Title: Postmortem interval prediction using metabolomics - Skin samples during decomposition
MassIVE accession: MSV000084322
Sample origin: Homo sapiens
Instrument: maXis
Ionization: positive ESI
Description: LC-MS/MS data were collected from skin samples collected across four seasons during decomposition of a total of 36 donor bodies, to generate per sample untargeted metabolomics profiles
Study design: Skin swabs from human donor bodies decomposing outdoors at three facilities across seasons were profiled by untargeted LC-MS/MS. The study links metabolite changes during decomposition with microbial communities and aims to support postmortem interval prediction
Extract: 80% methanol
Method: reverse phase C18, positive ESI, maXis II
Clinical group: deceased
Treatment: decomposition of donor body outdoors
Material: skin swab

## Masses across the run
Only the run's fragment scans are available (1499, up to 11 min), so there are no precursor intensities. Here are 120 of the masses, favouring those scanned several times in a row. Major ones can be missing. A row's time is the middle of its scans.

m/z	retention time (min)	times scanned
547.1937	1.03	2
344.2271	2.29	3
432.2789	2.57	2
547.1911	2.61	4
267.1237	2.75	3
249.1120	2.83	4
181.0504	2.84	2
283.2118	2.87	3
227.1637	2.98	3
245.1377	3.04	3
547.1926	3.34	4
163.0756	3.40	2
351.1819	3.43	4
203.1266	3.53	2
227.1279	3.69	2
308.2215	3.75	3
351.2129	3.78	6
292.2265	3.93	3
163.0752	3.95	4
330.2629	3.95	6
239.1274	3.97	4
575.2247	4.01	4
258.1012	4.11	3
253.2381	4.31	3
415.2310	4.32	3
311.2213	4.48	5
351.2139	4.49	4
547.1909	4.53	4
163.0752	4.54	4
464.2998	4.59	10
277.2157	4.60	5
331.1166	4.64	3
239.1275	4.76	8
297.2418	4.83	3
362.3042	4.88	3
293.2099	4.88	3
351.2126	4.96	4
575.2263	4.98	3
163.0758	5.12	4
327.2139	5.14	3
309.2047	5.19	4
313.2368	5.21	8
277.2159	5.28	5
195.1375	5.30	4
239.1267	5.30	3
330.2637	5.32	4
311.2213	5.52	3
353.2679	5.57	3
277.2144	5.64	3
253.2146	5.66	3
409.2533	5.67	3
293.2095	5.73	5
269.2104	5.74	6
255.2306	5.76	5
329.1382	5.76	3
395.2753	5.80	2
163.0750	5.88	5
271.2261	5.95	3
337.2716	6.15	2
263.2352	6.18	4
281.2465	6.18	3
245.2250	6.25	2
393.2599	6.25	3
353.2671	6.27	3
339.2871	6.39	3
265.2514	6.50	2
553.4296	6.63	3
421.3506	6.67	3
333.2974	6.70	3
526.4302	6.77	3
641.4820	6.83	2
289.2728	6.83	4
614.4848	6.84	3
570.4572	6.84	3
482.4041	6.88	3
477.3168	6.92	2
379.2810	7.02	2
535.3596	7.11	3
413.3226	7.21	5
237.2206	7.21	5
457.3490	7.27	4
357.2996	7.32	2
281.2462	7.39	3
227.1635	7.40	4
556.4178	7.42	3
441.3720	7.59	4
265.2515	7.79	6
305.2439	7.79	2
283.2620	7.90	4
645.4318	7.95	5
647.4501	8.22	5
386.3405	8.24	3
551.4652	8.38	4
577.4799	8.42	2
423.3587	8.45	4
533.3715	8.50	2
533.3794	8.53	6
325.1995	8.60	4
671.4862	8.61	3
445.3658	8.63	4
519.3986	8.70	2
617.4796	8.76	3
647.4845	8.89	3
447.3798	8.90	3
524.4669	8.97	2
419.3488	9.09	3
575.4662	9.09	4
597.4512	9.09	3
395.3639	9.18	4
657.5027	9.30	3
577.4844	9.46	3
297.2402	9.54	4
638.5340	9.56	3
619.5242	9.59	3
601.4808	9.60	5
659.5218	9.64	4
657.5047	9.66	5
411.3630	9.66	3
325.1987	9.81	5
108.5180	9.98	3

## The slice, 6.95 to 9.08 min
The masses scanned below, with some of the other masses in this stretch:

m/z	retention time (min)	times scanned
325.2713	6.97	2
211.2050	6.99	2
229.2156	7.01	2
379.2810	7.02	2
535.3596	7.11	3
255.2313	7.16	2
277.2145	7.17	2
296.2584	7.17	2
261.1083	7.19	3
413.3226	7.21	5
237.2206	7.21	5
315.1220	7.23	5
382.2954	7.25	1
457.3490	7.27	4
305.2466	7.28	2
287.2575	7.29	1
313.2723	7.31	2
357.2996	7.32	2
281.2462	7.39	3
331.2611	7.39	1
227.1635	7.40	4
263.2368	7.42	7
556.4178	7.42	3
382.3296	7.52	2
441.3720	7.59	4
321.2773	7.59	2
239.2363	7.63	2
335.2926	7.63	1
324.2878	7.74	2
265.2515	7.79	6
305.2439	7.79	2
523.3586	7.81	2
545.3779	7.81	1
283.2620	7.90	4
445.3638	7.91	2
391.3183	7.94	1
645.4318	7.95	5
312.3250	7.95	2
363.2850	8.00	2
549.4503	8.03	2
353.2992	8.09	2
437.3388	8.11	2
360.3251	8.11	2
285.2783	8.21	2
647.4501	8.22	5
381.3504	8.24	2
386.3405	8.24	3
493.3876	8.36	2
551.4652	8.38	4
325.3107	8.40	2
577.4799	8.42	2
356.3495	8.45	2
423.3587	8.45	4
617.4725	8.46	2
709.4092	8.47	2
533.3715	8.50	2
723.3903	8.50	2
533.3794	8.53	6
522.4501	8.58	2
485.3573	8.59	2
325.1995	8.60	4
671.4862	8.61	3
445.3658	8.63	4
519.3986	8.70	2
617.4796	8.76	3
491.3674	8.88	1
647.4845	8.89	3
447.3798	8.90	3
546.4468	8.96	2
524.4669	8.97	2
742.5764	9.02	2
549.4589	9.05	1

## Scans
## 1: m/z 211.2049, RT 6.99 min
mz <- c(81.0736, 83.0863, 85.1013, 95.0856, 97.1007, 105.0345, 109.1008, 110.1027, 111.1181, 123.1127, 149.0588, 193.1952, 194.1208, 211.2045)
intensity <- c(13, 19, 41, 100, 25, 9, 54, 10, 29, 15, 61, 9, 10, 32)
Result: Ion formula C14H27O+; adduct and structure open. Confidence 0.99.
Peaks: 83.0863 C6H11+ (loss of C8H16O); 85.1013 C6H13+ (loss of C8H14O); 95.0856 C7H11+ (loss of C7H16O); 97.1007 C7H13+ (loss of C7H14O); 109.1008 C8H13+ (loss of C6H14O); 111.1181 C8H15+ (loss of C6H12O); 193.1952 C14H25+ (loss of H2O); 211.2045 C14H27O+ (precursor)

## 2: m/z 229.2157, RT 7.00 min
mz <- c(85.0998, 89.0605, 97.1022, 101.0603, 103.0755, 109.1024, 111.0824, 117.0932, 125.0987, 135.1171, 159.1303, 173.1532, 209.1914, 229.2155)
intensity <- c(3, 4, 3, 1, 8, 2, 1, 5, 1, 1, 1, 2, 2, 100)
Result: Ion formula C14H29O2+; adduct and structure open. Confidence 1.00. Likely class: Fatty Acyls.
Peaks: 85.0998 C6H13+ (loss of C8H16O2); 97.1022 C7H13+ (loss of C7H16O2); 101.0603 C5H9O2+ (loss of C9H20); 103.0755 C5H11O2+ (loss of C9H18); 109.1024 C8H13+; 173.1532 C10H21O2+ (loss of C4H8); 229.2155 C14H29O2+ (precursor)

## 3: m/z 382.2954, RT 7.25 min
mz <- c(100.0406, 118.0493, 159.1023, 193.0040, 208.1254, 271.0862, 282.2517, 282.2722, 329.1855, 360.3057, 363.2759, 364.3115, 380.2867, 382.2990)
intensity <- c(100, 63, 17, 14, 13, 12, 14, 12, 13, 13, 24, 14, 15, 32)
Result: Tentative composition C22H40NO4+. Confidence 0.57.
Peaks: 100.0406 C4H6NO2+; 118.0493 C4H8NO3+; 159.1023 C8H15O3+; 382.2990 C22H40NO4+ (precursor)

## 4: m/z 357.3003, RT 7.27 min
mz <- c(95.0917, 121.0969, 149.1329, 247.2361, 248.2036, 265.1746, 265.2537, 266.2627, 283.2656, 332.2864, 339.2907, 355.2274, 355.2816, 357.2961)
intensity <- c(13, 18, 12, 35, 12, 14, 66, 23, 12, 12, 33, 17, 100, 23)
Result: Tentative composition C21H41O4+.

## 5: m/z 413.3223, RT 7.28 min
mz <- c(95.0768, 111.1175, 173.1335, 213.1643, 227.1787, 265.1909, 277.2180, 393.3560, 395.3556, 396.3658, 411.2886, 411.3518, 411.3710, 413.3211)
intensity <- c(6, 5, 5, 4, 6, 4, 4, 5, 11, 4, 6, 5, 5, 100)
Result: Tentative composition C22H46NaO5+. Another ion of the same compound would help confirm this.

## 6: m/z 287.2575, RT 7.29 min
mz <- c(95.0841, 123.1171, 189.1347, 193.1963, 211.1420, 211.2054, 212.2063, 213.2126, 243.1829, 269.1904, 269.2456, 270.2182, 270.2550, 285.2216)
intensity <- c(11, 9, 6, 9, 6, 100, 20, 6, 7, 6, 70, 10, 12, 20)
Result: C17H35O3+; most likely C17H34O3 as [M+H]+. No structure assigned. Confidence 0.94. Likely class: Fatty Acyls.
Ranked candidates for C17H34O3 [M+H]+: 3-hydroxypropyl tetradecanoate, CCCCCCCCCCCCCC(=O)OCCCO, p=25%; 2-hydroxypropyl tetradecanoate, CCCCCCCCCCCCCC(=O)OCC(C)O, p=5%; other, p=70%
Peaks: 95.0841 C7H11+; 123.1171 C9H15+; 193.1963 C14H25+; 211.2054 C14H27O+ (loss of C3H8O2); 269.2456 C17H33O2+ (loss of H2O)

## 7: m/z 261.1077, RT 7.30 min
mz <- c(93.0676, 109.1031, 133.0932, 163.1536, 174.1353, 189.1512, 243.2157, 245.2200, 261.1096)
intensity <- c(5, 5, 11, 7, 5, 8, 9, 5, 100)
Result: Ion formula C13H18NaO4+; adduct and structure open. Another ion of the same compound would help confirm this.

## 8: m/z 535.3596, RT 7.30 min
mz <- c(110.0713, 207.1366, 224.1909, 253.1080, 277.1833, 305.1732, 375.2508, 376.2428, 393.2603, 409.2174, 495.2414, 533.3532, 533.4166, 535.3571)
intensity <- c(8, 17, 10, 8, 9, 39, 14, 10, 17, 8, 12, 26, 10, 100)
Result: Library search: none. No formula scored well.

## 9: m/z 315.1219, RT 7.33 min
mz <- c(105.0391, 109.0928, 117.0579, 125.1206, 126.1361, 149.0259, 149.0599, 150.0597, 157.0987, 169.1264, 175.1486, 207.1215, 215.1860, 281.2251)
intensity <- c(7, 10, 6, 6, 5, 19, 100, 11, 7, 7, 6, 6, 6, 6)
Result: C18H19O5+; most likely C18H18O5 as [M+H]+. No structure assigned. This scan alone may not settle the call. Confidence 0.78.
Ranked candidates for C18H18O5 [M+H]+: Diethylene glycol dibenzoate, O=C(OCCOCCOC(=O)c1ccccc1)c1ccccc1, p=22%; other, p=78%
Peaks: 149.0599 C9H9O2+ (loss of C9H10O3)

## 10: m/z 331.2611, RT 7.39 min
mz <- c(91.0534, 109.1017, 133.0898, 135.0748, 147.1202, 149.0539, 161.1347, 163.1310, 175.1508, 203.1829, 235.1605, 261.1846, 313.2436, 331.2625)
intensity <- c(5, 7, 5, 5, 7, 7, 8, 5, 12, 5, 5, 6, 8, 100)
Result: Tentative composition C22H35O2+.

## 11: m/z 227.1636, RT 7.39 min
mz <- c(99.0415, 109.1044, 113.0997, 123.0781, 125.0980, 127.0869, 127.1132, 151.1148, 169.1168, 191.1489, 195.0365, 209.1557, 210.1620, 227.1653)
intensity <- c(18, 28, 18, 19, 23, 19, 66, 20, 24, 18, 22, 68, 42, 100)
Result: Ion formula C13H23O3+; adduct and structure open.

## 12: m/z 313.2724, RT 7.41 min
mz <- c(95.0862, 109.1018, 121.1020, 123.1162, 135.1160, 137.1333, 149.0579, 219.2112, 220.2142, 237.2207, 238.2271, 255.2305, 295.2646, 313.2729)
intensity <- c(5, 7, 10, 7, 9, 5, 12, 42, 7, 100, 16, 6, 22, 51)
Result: Ion formula C19H37O3+; adduct and structure open. Confidence 1.00. Likely class: Fatty Acyls.
Peaks: 95.0862 C7H11+; 109.1018 C8H13+; 121.1020 C9H13+; 123.1162 C9H15+ (loss of C10H22O3); 135.1160 C10H15+; 137.1333 C10H17+ (loss of C9H20O3); 219.2112 C16H27+; 237.2207 C16H29O+ (loss of C3H8O2); 255.2305 C16H31O2+ (loss of C3H6O); 295.2646 C19H35O2+ (loss of H2O); 313.2729 C19H37O3+ (precursor)

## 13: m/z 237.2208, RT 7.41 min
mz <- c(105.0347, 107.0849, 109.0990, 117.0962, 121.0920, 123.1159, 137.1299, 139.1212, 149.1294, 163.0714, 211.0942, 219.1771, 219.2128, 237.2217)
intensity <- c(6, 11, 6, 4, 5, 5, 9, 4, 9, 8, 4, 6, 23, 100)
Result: C16H29O+; most likely C16H28O as [M+H]+. No structure assigned.

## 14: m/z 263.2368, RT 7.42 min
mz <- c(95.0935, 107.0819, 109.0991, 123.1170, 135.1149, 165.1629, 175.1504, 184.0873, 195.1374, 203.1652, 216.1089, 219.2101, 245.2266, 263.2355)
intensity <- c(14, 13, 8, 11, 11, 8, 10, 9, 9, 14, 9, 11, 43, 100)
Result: Ion formula C18H31O+; adduct and structure open.

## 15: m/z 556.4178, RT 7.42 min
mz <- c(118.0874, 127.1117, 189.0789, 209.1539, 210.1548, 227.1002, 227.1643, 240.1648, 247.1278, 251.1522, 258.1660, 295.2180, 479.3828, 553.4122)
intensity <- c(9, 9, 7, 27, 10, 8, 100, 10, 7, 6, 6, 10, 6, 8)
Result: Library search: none. No formula scored well. By mass alone: 118.0874 C5H12NO2+.

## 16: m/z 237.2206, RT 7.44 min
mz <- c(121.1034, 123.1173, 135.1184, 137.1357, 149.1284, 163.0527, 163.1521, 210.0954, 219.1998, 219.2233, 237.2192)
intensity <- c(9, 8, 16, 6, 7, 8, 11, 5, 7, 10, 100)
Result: Tentative composition C16H29O+.

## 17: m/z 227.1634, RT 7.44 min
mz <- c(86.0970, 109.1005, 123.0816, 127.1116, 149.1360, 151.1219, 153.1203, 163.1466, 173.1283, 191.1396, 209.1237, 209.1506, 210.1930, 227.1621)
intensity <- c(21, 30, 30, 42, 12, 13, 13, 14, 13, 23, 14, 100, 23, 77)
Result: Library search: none. No formula scored well. Neutral losses: CH2O2 + H2O to 163.1466.

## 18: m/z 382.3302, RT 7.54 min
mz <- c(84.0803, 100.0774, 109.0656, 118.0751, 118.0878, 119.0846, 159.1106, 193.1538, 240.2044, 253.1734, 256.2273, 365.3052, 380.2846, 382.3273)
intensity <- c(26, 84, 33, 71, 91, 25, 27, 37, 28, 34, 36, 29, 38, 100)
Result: Ion formula C23H44NO3+; adduct and structure open.

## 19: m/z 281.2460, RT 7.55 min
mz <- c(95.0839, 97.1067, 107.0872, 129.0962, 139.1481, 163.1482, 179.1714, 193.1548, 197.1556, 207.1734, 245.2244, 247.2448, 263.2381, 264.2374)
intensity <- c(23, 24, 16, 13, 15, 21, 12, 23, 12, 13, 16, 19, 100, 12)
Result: Ion formula C18H33O2+; adduct and structure open. Confidence 0.98.
Peaks: 95.0839 C7H11+ (loss of C11H22O2); 107.0872 C8H11+ (loss of C10H22O2); 139.1481 C10H19+ (loss of C8H14O2); 163.1482 C12H19+ (loss of C6H14O2); 197.1556 C12H21O2+ (loss of C6H12); 207.1734 C14H23O+ (loss of C4H10O); 245.2244 C18H29+ (loss of 2 H2O); 263.2381 C18H31O+ (loss of H2O)

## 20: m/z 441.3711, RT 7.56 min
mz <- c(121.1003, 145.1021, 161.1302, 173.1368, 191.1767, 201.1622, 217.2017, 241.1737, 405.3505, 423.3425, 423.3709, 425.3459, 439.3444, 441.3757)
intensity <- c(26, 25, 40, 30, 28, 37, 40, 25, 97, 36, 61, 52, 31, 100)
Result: Tentative composition C30H49O2+. Some main peaks are unassigned, so the spectrum may be mixed.

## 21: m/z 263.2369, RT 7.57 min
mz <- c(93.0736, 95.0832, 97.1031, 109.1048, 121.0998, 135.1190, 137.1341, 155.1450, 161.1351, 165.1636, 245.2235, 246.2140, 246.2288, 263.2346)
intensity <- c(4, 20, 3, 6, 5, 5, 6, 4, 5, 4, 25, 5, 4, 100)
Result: Ion formula C18H31O+; adduct and structure open.

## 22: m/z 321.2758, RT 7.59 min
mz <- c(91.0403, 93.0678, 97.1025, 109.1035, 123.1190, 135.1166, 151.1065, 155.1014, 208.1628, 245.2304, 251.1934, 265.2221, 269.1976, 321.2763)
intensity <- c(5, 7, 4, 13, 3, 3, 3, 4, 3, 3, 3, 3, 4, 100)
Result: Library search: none. No formula scored well. By mass alone: 151.1065 C5H15N2O3+, 97.1025 C7H13+.

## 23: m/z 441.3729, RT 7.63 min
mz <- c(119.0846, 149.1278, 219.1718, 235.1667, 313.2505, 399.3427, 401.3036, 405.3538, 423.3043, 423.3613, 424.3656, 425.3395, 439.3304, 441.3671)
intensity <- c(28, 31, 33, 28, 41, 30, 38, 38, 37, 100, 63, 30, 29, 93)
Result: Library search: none. Candidate ion formulas, none certain: C30H49O2+ 0.89. If C30H49O2+: assigned product ions: 425.3395 C29H45O2+, 423.3613 C30H47O+, 405.3538 C30H45+, 313.2505 C22H33O+, 119.0846 C9H11+. Neutral losses: H2O to 423.3613, 2 H2O to 405.3538.

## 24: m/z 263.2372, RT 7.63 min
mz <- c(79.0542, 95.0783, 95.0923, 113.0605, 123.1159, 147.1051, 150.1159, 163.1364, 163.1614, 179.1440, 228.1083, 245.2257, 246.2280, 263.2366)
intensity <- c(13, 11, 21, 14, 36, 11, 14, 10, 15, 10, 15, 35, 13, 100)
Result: Ion formula C18H31O+; adduct and structure open. This scan alone may not settle the call.

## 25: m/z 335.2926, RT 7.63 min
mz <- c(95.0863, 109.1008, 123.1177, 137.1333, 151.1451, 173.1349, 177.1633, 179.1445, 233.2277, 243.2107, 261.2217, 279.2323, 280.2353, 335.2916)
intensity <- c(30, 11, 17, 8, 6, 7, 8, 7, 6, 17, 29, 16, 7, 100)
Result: Ion formula C22H39O2+; adduct and structure open. Confidence 0.91.
Peaks: 95.0863 C7H11+; 109.1008 C8H13+; 123.1177 C9H15+; 137.1333 C10H17+ (loss of C12H22O2); 177.1633 C13H21+ (loss of C9H18O2); 179.1445 C12H19O+ (loss of C10H20O); 233.2277 C17H29+ (loss of C5H10O2); 261.2217 C18H29O+ (loss of C4H10O); 279.2323 C18H31O2+ (loss of C4H8); 335.2916 C22H39O2+ (precursor)

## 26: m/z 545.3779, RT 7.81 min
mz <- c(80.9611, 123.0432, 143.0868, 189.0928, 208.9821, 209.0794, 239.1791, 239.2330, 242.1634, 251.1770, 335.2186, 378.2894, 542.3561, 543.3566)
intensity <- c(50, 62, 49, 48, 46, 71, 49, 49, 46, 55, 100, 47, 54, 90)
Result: Tentative composition C31H54NaO6+. Another ion of the same compound would help confirm this.

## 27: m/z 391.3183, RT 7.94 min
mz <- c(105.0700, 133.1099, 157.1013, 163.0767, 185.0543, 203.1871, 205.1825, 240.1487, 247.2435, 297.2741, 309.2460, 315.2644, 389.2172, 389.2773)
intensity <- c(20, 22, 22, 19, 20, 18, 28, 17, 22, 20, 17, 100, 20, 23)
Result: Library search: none. No formula scored well.

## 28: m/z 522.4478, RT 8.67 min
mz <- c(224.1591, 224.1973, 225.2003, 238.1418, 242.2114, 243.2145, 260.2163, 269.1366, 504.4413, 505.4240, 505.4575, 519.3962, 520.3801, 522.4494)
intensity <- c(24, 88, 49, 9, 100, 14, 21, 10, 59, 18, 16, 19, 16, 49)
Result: Tentative composition C32H60NO4+.

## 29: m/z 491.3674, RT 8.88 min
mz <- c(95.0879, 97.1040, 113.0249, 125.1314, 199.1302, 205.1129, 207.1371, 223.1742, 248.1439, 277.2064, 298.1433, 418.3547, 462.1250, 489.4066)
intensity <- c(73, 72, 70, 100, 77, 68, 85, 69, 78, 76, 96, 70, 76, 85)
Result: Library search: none. No formula scored well. By mass alone: 125.1314 C9H17+, 113.0249 C5H5O3+.

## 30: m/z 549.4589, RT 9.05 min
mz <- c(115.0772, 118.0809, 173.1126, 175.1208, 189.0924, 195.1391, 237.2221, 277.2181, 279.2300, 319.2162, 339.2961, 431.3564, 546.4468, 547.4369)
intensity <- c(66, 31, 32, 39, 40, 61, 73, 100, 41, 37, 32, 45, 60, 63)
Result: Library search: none. No formula scored well. By mass alone: 115.0772 C6H11O2+.

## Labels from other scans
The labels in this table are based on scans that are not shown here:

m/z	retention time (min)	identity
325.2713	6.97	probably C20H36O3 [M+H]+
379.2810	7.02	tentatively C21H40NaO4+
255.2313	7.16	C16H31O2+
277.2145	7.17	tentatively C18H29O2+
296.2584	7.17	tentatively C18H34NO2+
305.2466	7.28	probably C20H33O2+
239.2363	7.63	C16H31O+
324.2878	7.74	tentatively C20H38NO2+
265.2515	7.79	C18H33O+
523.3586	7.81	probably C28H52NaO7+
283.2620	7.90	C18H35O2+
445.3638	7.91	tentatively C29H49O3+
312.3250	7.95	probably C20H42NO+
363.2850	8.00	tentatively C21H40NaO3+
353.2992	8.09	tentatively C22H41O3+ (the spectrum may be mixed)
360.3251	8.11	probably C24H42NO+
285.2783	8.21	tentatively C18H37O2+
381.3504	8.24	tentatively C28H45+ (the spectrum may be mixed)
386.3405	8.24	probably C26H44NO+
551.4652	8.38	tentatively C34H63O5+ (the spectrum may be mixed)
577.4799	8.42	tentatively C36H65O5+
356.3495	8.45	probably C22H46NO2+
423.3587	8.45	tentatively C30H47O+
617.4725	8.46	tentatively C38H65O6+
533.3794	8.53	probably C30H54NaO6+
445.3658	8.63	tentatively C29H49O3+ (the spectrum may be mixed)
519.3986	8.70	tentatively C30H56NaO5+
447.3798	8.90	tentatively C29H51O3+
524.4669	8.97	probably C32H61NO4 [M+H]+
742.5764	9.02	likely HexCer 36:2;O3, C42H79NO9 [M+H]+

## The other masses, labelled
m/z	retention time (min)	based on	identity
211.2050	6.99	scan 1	C14H27O+
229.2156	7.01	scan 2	C14H29O2+
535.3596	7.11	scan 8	unlabelled
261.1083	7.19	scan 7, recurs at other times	probably C13H18NaO4+ (perhaps background, or a peak's tail)
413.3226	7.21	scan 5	tentatively C22H46NaO5+
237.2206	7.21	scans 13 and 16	probably C16H28O [M+H]+
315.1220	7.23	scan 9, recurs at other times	probably C18H18O5 [M+H]+ (perhaps background, or a peak's tail)
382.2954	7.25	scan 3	tentatively C22H40NO4+
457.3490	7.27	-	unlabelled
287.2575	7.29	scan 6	probably C17H34O3 [M+H]+
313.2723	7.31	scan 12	C19H37O3+
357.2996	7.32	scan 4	tentatively C21H41O4+
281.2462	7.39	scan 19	C18H33O2+
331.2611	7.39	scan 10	tentatively C22H35O2+
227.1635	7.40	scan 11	probably C13H23O3+
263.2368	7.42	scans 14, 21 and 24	probably C18H31O+
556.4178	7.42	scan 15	unlabelled
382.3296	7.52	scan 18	probably C23H44NO3+
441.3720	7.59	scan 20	tentatively C30H49O2+ (the spectrum may be mixed)
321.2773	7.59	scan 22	unlabelled
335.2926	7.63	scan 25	C22H39O2+
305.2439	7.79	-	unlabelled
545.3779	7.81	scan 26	tentatively C31H54NaO6+
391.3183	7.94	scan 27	unlabelled
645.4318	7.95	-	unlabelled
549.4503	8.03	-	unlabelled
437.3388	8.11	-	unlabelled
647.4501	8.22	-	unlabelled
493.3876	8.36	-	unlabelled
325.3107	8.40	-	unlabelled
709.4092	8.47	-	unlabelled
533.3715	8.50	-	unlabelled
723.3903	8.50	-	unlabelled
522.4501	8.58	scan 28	tentatively C32H60NO4+
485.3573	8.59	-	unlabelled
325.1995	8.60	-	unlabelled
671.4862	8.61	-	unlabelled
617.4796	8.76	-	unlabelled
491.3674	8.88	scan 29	unlabelled
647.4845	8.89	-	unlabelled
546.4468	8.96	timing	probably [M+Na]+ of the molecule that gives 524.4669 (C32H61NO4)
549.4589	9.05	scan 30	unlabelled

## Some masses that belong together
- At 8.97 min, 2 masses probably come from one molecule, C32H61NO4: 524.4669 [M+H]+ and 546.4468 [M+Na]+.